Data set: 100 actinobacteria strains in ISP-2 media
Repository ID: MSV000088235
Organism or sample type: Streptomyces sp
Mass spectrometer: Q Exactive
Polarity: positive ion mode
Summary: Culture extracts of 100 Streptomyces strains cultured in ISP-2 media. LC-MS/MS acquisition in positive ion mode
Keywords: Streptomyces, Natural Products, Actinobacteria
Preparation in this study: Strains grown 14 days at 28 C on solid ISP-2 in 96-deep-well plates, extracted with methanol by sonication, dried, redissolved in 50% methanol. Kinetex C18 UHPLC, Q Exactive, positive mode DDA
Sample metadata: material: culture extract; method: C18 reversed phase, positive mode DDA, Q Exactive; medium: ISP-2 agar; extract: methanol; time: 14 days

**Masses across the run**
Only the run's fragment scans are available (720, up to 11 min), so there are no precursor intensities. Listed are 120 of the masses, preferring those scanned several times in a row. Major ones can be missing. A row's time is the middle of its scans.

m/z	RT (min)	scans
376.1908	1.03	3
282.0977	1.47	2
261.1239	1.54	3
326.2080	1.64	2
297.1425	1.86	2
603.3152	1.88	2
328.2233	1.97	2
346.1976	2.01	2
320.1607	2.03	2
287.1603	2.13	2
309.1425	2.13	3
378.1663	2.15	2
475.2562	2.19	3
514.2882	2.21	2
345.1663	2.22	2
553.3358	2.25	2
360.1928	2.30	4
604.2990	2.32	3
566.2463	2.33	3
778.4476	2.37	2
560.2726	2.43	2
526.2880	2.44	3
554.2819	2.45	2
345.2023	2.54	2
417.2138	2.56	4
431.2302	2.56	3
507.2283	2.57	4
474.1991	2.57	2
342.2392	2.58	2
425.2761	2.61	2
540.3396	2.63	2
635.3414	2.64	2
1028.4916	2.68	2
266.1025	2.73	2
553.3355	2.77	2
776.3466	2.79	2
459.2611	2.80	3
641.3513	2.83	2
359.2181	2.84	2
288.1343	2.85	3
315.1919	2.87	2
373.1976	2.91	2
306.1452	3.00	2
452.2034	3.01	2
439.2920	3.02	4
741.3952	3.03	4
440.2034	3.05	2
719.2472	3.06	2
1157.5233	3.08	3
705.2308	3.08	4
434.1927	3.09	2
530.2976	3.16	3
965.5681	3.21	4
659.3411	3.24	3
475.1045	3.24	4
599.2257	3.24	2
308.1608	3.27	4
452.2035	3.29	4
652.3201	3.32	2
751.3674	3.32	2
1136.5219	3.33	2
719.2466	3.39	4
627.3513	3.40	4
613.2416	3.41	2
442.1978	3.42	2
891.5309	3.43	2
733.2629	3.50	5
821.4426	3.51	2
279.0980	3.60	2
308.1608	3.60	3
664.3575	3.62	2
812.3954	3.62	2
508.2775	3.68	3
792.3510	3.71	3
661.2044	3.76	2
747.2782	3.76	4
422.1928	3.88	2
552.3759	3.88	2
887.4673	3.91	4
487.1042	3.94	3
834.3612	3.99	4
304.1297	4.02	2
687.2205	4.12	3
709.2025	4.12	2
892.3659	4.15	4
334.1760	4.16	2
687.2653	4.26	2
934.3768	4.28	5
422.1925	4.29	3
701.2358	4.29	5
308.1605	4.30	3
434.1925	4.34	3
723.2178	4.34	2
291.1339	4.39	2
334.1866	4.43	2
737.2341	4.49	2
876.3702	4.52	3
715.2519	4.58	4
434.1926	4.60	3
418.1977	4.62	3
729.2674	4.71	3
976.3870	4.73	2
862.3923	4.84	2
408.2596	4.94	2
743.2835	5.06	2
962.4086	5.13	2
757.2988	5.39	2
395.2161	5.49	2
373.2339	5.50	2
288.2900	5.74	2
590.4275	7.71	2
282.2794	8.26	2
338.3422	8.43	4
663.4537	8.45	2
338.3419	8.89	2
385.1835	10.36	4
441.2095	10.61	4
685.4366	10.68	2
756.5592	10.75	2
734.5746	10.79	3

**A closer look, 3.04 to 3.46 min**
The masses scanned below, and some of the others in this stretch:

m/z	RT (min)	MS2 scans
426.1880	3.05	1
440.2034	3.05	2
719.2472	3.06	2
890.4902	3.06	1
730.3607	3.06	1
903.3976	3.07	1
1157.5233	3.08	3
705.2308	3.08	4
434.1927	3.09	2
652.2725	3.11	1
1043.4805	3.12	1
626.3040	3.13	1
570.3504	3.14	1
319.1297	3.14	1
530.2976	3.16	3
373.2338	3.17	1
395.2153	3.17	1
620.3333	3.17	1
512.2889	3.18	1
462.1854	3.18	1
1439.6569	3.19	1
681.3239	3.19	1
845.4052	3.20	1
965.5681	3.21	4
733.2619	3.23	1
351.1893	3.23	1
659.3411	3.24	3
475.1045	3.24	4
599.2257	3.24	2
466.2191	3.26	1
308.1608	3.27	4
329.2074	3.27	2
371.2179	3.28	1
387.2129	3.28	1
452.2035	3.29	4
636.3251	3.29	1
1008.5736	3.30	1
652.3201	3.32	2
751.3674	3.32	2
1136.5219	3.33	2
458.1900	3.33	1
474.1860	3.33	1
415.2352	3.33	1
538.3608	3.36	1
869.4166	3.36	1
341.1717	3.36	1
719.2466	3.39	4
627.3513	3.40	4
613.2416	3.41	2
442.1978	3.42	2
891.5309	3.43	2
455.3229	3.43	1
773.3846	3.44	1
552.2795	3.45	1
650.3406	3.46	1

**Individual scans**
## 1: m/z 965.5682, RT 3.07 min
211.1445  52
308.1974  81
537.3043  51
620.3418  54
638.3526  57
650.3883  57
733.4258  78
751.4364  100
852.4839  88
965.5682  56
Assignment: C45H77N10O13+; most likely C45H76N10O13 as [M+H]+. No structure assigned. Confidence 0.85.
Possible structures for C45H76N10O13 [M+H]+ (probability): CCC(C)C(N)C(=O)N1CCCC1C(=O)N1CCCC1C(=O)NC(CC(C)C)C(=O)NC(C(=O)NC(CCC(N)=O)C(=O)NC(C(=O)N1CCCC1C(=O)NC(C(=O)O)C(C)C)C(C)O)C(C)O, p=51%; none of these, p=49%
Annotated peaks: 965.5682 C45H77N10O13+ precursor; 308.1974 C16H26N3O3+; 211.1445 C11H19N2O2+

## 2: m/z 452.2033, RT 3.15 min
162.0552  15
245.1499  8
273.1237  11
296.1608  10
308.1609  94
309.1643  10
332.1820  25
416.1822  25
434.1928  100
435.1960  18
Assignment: Ion formula probably C21H30N3O8+. Confidence 0.56.
Annotated peaks: 434.1928 C21H28N3O7+ (H2O lost); 416.1822 C21H26N3O6+ (2 H2O lost); 332.1820 C14H26N3O6+; 308.1609 C15H22N3O4+; 296.1608 C14H22N3O4+; 273.1237 C15H17N2O3+; 245.1499 C11H21N2O4+; 162.0552 C9H8NO2+

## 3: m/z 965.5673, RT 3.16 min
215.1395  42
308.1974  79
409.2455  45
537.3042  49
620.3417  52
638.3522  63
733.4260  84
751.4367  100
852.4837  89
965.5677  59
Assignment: [M+H]+ of C45H76N10O13; a weak lead is CCC(C)C(N)C(=O)N1CCCC1C(=O)N1CCCC1C(=O)NC(CC(C)C)C(=O)NC(C(=O)NC(CCC(N)=O)C(=O)NC(C(=O)N1CCCC1C(=O)NC(C(=O)O)C(C)C)C(C)O)C(C)O or something close to it. Confidence 0.50. Likely class: Polypeptides.
Annotated peaks: 965.5677 C45H77N10O13+ precursor; 308.1974 C16H26N3O3+; 215.1395 C10H19N2O3+

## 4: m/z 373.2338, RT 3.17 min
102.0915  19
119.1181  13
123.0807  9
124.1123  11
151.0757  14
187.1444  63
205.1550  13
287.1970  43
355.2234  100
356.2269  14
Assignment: Ion formula probably C18H33N2O6+. Confidence 0.59.
Annotated peaks: 355.2234 C18H31N2O5+ (H2O lost); 287.1970 C14H27N2O4+ (C4H6O2 lost); 205.1550 C9H21N2O3+; 187.1444 C9H19N2O2+; 151.0757 C9H11O2+; 124.1123 C8H14N+; 123.0807 C8H11O+; 119.1181 C5H15N2O+; 102.0915 C5H12NO+

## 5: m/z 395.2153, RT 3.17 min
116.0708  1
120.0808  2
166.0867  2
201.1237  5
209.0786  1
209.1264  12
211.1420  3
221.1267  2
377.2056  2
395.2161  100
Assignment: Ion formula probably C18H32N2NaO6+. Confidence 0.76.
Annotated peaks: 395.2161 C18H32N2NaO6+ precursor; 377.2056 C18H30N2NaO5+ (H2O lost); 221.1267 C10H18N2NaO2+; 211.1420 C9H20N2NaO2+; 209.1264 C9H18N2NaO2+; 209.0786 C9H14NaO4+; 201.1237 C9H17N2O3+; 166.0867 C9H12NO2+; 120.0808 C8H10N+; 116.0708 C5H10NO2+

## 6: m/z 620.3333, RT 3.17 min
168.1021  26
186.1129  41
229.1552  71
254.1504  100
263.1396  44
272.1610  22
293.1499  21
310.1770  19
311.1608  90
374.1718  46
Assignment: Ranked ion formulas (unconfirmed): C35H46N3O7+, score 0.21. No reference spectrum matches.

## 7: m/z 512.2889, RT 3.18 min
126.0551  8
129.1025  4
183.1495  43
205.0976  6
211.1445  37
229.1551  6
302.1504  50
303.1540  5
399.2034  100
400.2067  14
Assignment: Ion formula probably C27H38N5O5+. This ion alone may not settle the call. Confidence 0.53.
Annotated peaks: 399.2034 C21H27N4O4+; 302.1504 C16H20N3O3+; 229.1551 C11H21N2O3+; 211.1445 C11H19N2O2+; 205.0976 C11H13N2O2+; 183.1495 C10H19N2O+; 129.1025 C6H13N2O+; 126.0551 C6H8NO2+

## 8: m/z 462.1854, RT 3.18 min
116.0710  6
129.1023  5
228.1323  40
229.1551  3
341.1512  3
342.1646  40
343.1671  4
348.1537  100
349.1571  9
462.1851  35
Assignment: Low-mass fragments fit 129.1023 C6H13N2O+, 116.0710 C5H10NO2+. Formula: undetermined. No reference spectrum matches.

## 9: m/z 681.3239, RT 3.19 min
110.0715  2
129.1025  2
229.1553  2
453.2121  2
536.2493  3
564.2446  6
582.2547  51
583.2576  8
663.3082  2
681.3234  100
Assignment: C32H46N6NaO9+; most likely C32H46N6O9 as [M+Na]+. No structure assigned. Confidence 0.84.

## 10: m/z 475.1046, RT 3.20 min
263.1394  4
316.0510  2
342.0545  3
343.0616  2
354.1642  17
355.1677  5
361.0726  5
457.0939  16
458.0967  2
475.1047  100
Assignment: Neutral losses: H2O to 457.0939, C5H8O4 to 343.0616. Formula: undetermined. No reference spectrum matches.

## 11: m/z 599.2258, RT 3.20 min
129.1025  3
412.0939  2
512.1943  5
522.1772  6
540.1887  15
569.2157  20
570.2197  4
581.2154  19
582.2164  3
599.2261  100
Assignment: Ion formula probably C26H36N6NaO7S+. Confidence 0.63.
Annotated peaks: 599.2261 C26H36N6NaO7S+ precursor; 581.2154 C26H34N6NaO6S+ (H2O lost); 569.2157 C25H34N6NaO6S+ (CH2O lost); 522.1772 C24H29N5NaO5S+ (C2H7NO2 lost); 129.1025 C6H13N2O+

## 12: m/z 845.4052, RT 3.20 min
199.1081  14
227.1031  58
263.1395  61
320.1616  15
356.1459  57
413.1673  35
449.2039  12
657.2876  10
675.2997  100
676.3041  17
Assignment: C39H57N8O13+; most likely C39H56N8O13 as [M+H]+. No structure assigned. Confidence 0.79.
Annotated peaks: 263.1395 C14H19N2O3+; 199.1081 C9H15N2O3+

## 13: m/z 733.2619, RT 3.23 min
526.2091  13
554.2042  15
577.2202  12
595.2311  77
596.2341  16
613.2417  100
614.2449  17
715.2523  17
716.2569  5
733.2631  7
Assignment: Neutral losses: H2O to 715.2523. Ranked ion formulas (unconfirmed): C35H42FN2O14+, score 0.81; C38H41N2O13+, score 0.16. If right, neutral C35H41FN2O14, [M+H]+. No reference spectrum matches.

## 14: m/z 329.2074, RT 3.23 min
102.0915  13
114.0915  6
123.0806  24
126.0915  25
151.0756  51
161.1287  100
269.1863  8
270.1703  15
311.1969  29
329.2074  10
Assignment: Ion formula C16H29N2O5+; adduct and structure open. Confidence 0.93.
Annotated peaks: 329.2074 C16H29N2O5+ precursor; 311.1969 C16H27N2O4+ (H2O lost); 270.1703 C14H24NO4+ (C2H5NO lost); 269.1863 C14H25N2O3+ (C2H4O2 lost); 161.1287 C7H17N2O2+; 151.0756 C9H11O2+; 126.0915 C7H12NO+; 123.0806 C8H11O+; 114.0915 C6H12NO+; 102.0915 C5H12NO+

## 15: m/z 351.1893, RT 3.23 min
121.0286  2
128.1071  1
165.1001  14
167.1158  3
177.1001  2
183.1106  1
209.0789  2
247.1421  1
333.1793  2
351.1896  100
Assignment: Ion formula probably C16H28N2NaO5+. Confidence 0.70.
Annotated peaks: 351.1896 C16H28N2NaO5+ precursor; 333.1793 C16H26N2NaO4+ (H2O lost); 247.1421 C12H20N2NaO2+; 209.0789 C9H14NaO4+; 183.1106 C7H16N2NaO2+; 177.1001 C8H14N2NaO+; 167.1158 C7H16N2NaO+; 165.1001 C7H14N2NaO+; 128.1071 C7H14NO+; 121.0286 C7H5O2+

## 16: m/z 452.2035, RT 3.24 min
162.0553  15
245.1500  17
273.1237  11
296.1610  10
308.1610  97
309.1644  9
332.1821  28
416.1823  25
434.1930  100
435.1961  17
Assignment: Ion formula probably C21H30N3O8+. Confidence 0.56.
Annotated peaks: 434.1930 C21H28N3O7+ (H2O lost); 416.1823 C21H26N3O6+ (2 H2O lost); 332.1821 C14H26N3O6+; 308.1610 C15H22N3O4+; 296.1610 C14H22N3O4+; 273.1237 C15H17N2O3+; 245.1500 C11H21N2O4+; 162.0553 C9H8NO2+

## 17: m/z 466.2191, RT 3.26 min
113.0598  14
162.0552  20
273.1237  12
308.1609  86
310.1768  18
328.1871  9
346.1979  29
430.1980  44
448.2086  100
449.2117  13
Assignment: Neutral losses: H2O to 448.2086, 2 H2O to 430.1980. Ranked ion formulas (unconfirmed): C22H32N3O8+, score 0.74. If right, neutral C22H31N3O8, [M+H]+. Under C22H32N3O8+: fragments: 448.2086 C22H30N3O7+, 430.1980 C22H28N3O6+, 346.1979 C15H28N3O6+, 328.1871 C15H26N3O5+, 310.1768 C15H24N3O4+, 308.1609 C15H22N3O4+, 273.1237 C15H17N2O3+, 162.0552 C9H8NO2+, 113.0598 C6H9O2+. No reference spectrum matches.

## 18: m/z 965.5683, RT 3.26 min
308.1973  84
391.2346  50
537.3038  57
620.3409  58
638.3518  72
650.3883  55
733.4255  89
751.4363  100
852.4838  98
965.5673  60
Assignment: C45H77N10O13+; most likely C45H76N10O13 as [M+H]+. No structure assigned. Confidence 0.85. Likely class: Polypeptides.
Possible structures for C45H76N10O13 [M+H]+ (probability): CCC(C)C(N)C(=O)N1CCCC1C(=O)N1CCCC1C(=O)NC(CC(C)C)C(=O)NC(C(=O)NC(CCC(N)=O)C(=O)NC(C(=O)N1CCCC1C(=O)NC(C(=O)O)C(C)C)C(C)O)C(C)O, p=51%; none of these, p=49%
Annotated peaks: 965.5673 C45H77N10O13+ precursor; 308.1973 C16H26N3O3+

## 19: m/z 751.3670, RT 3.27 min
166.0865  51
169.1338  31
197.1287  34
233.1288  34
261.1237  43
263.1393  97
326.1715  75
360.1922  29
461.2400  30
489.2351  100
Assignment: Likely CC(C)C(NC(=O)C1CCCN1C(=O)C(N)Cc1ccc(O)cc1)C(=O)NC(CCC(=O)O)C(=O)N1CCCC1C(=O)NC(Cc1ccccc1)C(=O)O or a close isomer (C38H50N6O10, [M+H]+). Confidence 0.79.
Annotated peaks: 489.2351 C24H33N4O7+; 360.1922 C19H26N3O4+; 326.1715 C15H24N3O5+; 263.1393 C14H19N2O3+; 261.1237 C14H17N2O3+; 233.1288 C13H17N2O2+; 197.1287 C10H17N2O2+; 169.1338 C9H17N2O+; 166.0865 C9H12NO2+

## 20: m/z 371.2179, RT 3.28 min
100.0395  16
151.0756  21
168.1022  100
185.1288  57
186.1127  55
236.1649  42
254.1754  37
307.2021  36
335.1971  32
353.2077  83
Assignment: Ion formula C18H31N2O6+; adduct and structure open. Confidence 0.94.
Annotated peaks: 353.2077 C18H29N2O5+ (H2O lost); 335.1971 C18H27N2O4+ (2 H2O lost); 307.2021 C17H27N2O3+ (CH2O2 + H2O lost); 254.1754 C14H24NO3+; 236.1649 C14H22NO2+; 186.1127 C9H16NO3+; 185.1288 C9H17N2O2+; 168.1022 C9H14NO2+; 151.0756 C9H11O2+; 100.0395 C4H6NO2+

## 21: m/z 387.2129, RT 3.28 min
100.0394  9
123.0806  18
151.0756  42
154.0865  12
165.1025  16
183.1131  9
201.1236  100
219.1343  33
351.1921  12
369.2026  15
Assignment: Neutral losses: H2O to 369.2026, 2 H2O to 351.1921. Ranked ion formulas (unconfirmed): C18H31N2O7+, score 0.80. If right, neutral C18H30N2O7, [M+H]+. Under C18H31N2O7+: assigned product ions: 369.2026 C18H29N2O6+, 351.1921 C18H27N2O5+, 219.1343 C9H19N2O4+, 201.1236 C9H17N2O3+, 183.1131 C9H15N2O2+, 165.1025 C9H13N2O+, 154.0865 C8H12NO2+, 151.0756 C9H11O2+, 123.0806 C8H11O+, 100.0394 C4H6NO2+. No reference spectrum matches.

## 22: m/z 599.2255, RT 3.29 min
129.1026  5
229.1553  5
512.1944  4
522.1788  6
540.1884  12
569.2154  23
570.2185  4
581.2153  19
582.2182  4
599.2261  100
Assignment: Ion formula probably C26H36N6NaO7S+. Confidence 0.63.
Annotated peaks: 599.2261 C26H36N6NaO7S+ precursor; 581.2153 C26H34N6NaO6S+ (H2O lost); 569.2154 C25H34N6NaO6S+ (CH2O lost); 129.1026 C6H13N2O+

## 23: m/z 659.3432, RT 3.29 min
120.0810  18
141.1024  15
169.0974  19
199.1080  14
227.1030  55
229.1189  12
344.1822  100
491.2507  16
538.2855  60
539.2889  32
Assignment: Appears at about the same time as scan 9, and the two masses fit one molecule, C32H46N6O9, as [M+Na]+ there and [M+H]+ here. The ion is then C32H47N6O9+.
Possible structures for C32H46N6O9 [M+H]+ (probability): CC(N)C(=O)N1CCCC1C(=O)NC(Cc1ccccc1)C(=O)N1CCCC1C(=O)NC(CCC(=O)O)C(=O)NC(C(=O)O)C(C)C (in silico), p=23%; none of these, p=77%
Annotated peaks: 539.2889 C29H39N4O6+; 538.2855 C25H40N5O8+; 491.2507 C24H35N4O7+; 344.1822 C15H26N3O6+; 199.1080 C9H15N2O3+; 169.0974 C8H13N2O2+; 141.1024 C7H13N2O+; 120.0810 C8H10N+

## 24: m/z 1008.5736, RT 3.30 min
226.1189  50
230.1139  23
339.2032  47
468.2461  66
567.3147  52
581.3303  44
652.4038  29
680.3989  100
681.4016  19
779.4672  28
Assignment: [M+H]+ of C46H77N11O14; a weak lead is CCC(C)C(NC(=O)C(CCC(=O)O)NC(=O)C(CC(C)C)NC(=O)C(CCC(N)=O)NC(=O)C1CCCN1C(=O)C(N)C(C)C)C(=O)NC(C(=O)N1CCCC1C(=O)NC(CC(N)=O)C(=O)O)C(C)C or something close to it. Confidence 0.51.
Possible structures for C46H77N11O14 [M+H]+ (probability): CCC(C)C(NC(=O)C(CCC(=O)O)NC(=O)C(CC(C)C)NC(=O)C(CCC(N)=O)NC(=O)C1CCCN1C(=O)C(N)C(C)C)C(=O)NC(C(=O)N1CCCC1C(=O)NC(CC(N)=O)C(=O)O)C(C)C, p=26%; none of these, p=74%
Annotated peaks: 226.1189 C10H16N3O3+

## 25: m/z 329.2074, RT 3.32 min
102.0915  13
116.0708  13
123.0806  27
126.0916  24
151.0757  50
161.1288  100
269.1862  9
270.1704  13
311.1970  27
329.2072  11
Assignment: Ion formula C16H29N2O5+; adduct and structure open. Confidence 0.93.
Annotated peaks: 329.2072 C16H29N2O5+ precursor; 311.1970 C16H27N2O4+ (H2O lost); 270.1704 C14H24NO4+ (C2H5NO lost); 269.1862 C14H25N2O3+ (C2H4O2 lost); 161.1288 C7H17N2O2+; 151.0757 C9H11O2+; 126.0916 C7H12NO+; 123.0806 C8H11O+; 116.0708 C5H10NO2+; 102.0915 C5H12NO+

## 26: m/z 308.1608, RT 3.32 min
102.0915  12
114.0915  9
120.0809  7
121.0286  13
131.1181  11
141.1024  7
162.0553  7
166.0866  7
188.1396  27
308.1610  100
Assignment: Ion formula probably C15H22N3O4+. Confidence 0.82.
Annotated peaks: 308.1610 C15H22N3O4+ precursor; 188.1396 C8H18N3O2+; 166.0866 C9H12NO2+; 162.0553 C9H8NO2+; 141.1024 C7H13N2O+; 131.1181 C6H15N2O+; 121.0286 C7H5O2+; 120.0809 C8H10N+; 114.0915 C6H12NO+; 102.0915 C5H12NO+

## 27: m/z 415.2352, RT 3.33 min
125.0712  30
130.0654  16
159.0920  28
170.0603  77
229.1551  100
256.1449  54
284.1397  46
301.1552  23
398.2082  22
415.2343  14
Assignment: [M+H]+ of C22H30N4O4; a weak lead is CCC(C)C(NC(=O)C1CCCN1C(=O)C(N)Cc1c[nH]c2ccccc12)C(=O)O or something close to it. Confidence 0.51.
Possible structures for C22H30N4O4 [M+H]+ (probability): CCC(C)C(NC(=O)C1CCCN1C(=O)C(N)Cc1c[nH]c2ccccc12)C(=O)O, p=10%; CC(C)CC(NC(=O)C1CCCN1C(=O)C(N)Cc1c[nH]c2ccccc12)C(=O)O, p=6%; none of these, p=84%
Annotated peaks: 415.2343 C22H31N4O4+ precursor; 398.2082 C22H28N3O4+ (NH3 lost); 301.1552 C17H21N2O3+; 284.1397 C16H18N3O2+; 256.1449 C15H18N3O+; 229.1551 C11H21N2O3+; 170.0603 C11H8NO+; 159.0920 C10H11N2+; 130.0654 C9H8N+; 125.0712 C6H9N2O+

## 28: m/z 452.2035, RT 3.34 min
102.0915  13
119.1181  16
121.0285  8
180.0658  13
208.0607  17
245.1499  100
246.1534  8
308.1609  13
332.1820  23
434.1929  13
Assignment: Ion formula probably C21H30N3O8+. Confidence 0.56.
Annotated peaks: 434.1929 C21H28N3O7+ (H2O lost); 332.1820 C14H26N3O6+; 308.1609 C15H22N3O4+; 245.1499 C11H21N2O4+; 208.0607 C10H10NO4+; 180.0658 C9H10NO3+; 121.0285 C7H5O2+; 119.1181 C5H15N2O+; 102.0915 C5H12NO+

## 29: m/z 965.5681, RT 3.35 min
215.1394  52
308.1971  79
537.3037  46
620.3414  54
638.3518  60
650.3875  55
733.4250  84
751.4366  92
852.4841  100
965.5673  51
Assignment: C45H77N10O13+; most likely C45H76N10O13 as [M+H]+. No structure assigned. Confidence 0.85. Likely class: Polypeptides.
Possible structures for C45H76N10O13 [M+H]+ (probability): CCC(C)C(N)C(=O)N1CCCC1C(=O)N1CCCC1C(=O)NC(CC(C)C)C(=O)NC(C(=O)NC(CCC(N)=O)C(=O)NC(C(=O)N1CCCC1C(=O)NC(C(=O)O)C(C)C)C(C)O)C(C)O, p=51%; none of these, p=49%
Annotated peaks: 965.5673 C45H77N10O13+ precursor; 308.1971 C16H26N3O3+; 215.1394 C10H19N2O3+

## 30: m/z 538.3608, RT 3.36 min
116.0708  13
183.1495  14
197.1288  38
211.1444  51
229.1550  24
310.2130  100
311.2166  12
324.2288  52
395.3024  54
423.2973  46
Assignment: C27H48N5O6+; most likely C27H47N5O6 as [M+H]+. No structure assigned. Confidence 1.00. Likely class: Polypeptides.
Annotated peaks: 423.2973 C22H39N4O4+; 395.3024 C21H39N4O3+; 324.2288 C17H30N3O3+; 310.2130 C16H28N3O3+; 229.1550 C11H21N2O3+; 211.1444 C11H19N2O2+; 197.1288 C10H17N2O2+; 183.1495 C10H19N2O+; 116.0708 C5H10NO2+

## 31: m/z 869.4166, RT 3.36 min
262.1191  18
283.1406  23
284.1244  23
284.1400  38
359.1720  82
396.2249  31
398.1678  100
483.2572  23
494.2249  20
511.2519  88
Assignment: C40H57N10O12+; most likely C40H56N10O12 as [M+H]+. No structure assigned. Confidence 0.82.
Annotated peaks: 284.1400 C16H18N3O2+; 262.1191 C13H16N3O3+

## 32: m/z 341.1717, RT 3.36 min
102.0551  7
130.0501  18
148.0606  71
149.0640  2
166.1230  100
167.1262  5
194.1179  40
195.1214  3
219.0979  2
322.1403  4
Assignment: Low-mass fragments fit 166.1230 C10H16NO+, 130.0501 C5H8NO3+, 102.0551 C4H8NO2+. Ranked ion formulas (unconfirmed): C16H25N2O6+, score 0.18. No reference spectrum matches.

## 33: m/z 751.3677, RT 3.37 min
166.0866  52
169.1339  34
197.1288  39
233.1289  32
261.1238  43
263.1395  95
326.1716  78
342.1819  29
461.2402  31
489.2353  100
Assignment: Likely CC(C)C(NC(=O)C1CCCN1C(=O)C(N)Cc1ccc(O)cc1)C(=O)NC(CCC(=O)O)C(=O)N1CCCC1C(=O)NC(Cc1ccccc1)C(=O)O or a close isomer (C38H50N6O10, [M+H]+). Confidence 0.79.
Annotated peaks: 489.2353 C24H33N4O7+; 342.1819 C19H24N3O3+; 326.1716 C15H24N3O5+; 263.1395 C14H19N2O3+; 261.1238 C14H17N2O3+; 233.1289 C13H17N2O2+; 197.1288 C10H17N2O2+; 169.1339 C9H17N2O+; 166.0866 C9H12NO2+

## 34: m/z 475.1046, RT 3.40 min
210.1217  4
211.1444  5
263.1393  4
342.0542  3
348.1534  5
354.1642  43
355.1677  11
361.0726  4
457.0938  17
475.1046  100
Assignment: Neutral losses: H2O to 457.0938. Formula: undetermined. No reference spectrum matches.

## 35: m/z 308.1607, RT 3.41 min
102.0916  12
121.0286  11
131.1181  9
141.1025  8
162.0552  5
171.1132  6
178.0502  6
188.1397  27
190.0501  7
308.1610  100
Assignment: Ion formula probably C15H22N3O4+. Confidence 0.82.
Annotated peaks: 308.1610 C15H22N3O4+ precursor; 190.0501 C10H8NO3+; 188.1397 C8H18N3O2+; 178.0502 C9H8NO3+; 171.1132 C8H15N2O2+; 162.0552 C9H8NO2+; 141.1025 C7H13N2O+; 131.1181 C6H15N2O+; 121.0286 C7H5O2+; 102.0916 C5H12NO+

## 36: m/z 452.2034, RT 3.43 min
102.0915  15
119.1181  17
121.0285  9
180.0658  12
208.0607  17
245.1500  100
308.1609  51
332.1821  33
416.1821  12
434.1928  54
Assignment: Ion formula probably C21H30N3O8+. Confidence 0.56.
Annotated peaks: 434.1928 C21H28N3O7+ (H2O lost); 416.1821 C21H26N3O6+ (2 H2O lost); 332.1821 C14H26N3O6+; 308.1609 C15H22N3O4+; 245.1500 C11H21N2O4+; 208.0607 C10H10NO4+; 180.0658 C9H10NO3+; 121.0285 C7H5O2+; 119.1181 C5H15N2O+; 102.0915 C5H12NO+

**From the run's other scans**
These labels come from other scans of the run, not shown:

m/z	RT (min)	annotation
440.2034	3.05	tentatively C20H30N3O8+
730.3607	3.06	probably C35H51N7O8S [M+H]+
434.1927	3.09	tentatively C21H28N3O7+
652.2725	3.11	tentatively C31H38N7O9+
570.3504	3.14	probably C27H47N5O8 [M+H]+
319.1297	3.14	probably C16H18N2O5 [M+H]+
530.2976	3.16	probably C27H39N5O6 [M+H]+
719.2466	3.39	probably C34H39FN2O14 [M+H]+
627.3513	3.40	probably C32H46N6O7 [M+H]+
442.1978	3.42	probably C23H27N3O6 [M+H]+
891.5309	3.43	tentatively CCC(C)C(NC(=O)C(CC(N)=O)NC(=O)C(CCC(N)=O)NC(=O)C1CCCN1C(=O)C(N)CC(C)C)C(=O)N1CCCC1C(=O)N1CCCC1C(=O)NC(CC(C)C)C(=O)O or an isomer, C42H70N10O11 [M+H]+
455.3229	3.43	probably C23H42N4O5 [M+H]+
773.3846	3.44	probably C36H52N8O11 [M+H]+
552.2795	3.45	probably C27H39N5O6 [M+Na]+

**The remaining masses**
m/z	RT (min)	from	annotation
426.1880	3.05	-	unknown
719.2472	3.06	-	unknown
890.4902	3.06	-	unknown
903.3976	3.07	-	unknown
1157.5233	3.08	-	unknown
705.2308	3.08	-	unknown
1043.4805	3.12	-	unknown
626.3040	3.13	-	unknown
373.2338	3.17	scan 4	tentatively C18H33N2O6+
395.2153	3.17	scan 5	tentatively C18H32N2NaO6+
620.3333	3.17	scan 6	unknown
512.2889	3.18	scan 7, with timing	probably [M+H-H2O]+ of the molecule that gives 530.2976 (C27H39N5O6)
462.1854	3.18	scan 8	unknown
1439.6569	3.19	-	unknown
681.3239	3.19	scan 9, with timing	probably [M+Na]+ of the molecule that gives 659.3411 (C32H46N6O9)
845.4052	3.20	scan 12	probably C39H56N8O13 [M+H]+
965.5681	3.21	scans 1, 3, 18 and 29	tentatively CCC(C)C(N)C(=O)N1CCCC1C(=O)N1CCCC1C(=O)NC(CC(C)C)C(=O)NC(C(=O)NC(CCC(N)=O)C(=O)NC(C(=O)N1CCCC1C(=O)NC(C(=O)O)C(C)C)C(C)O)C(C)O or an isomer, C45H76N10O13 [M+H]+
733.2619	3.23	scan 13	unknown
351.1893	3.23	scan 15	tentatively C16H28N2NaO5+
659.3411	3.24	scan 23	probably C32H46N6O9 [M+H]+
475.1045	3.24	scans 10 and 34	unknown
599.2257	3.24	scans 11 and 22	tentatively C26H36N6NaO7S+
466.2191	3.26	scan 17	unknown
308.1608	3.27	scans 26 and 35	tentatively C15H22N3O4+
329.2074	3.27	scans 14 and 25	C16H29N2O5+
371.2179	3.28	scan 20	C18H31N2O6+
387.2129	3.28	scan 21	unknown
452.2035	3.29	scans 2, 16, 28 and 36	tentatively C21H30N3O8+
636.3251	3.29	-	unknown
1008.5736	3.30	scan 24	tentatively CCC(C)C(NC(=O)C(CCC(=O)O)NC(=O)C(CC(C)C)NC(=O)C(CCC(N)=O)NC(=O)C1CCCN1C(=O)C(N)C(C)C)C(=O)NC(C(=O)N1CCCC1C(=O)NC(CC(N)=O)C(=O)O)C(C)C or an isomer, C46H77N11O14 [M+H]+
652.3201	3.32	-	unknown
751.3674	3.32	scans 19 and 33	likely CC(C)C(NC(=O)C1CCCN1C(=O)C(N)Cc1ccc(O)cc1)C(=O)NC(CCC(=O)O)C(=O)N1CCCC1C(=O)NC(Cc1ccccc1)C(=O)O or an isomer, C38H50N6O10 [M+H]+
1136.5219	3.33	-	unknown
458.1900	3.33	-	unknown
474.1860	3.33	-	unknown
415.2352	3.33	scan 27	tentatively CCC(C)C(NC(=O)C1CCCN1C(=O)C(N)Cc1c[nH]c2ccccc12)C(=O)O or an isomer, C22H30N4O4 [M+H]+
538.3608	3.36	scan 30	probably C27H47N5O6 [M+H]+
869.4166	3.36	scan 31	probably C40H56N10O12 [M+H]+
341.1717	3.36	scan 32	unknown
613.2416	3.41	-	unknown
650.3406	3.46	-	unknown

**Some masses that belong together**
- At 3.16 min, 2 masses probably come from one molecule, C27H39N5O6: 530.2976 [M+H]+ and 512.2889 [M+H-H2O]+.
- At 3.24 min, 2 masses probably come from one molecule, C32H46N6O9: 659.3411 [M+H]+ and 681.3239 [M+Na]+.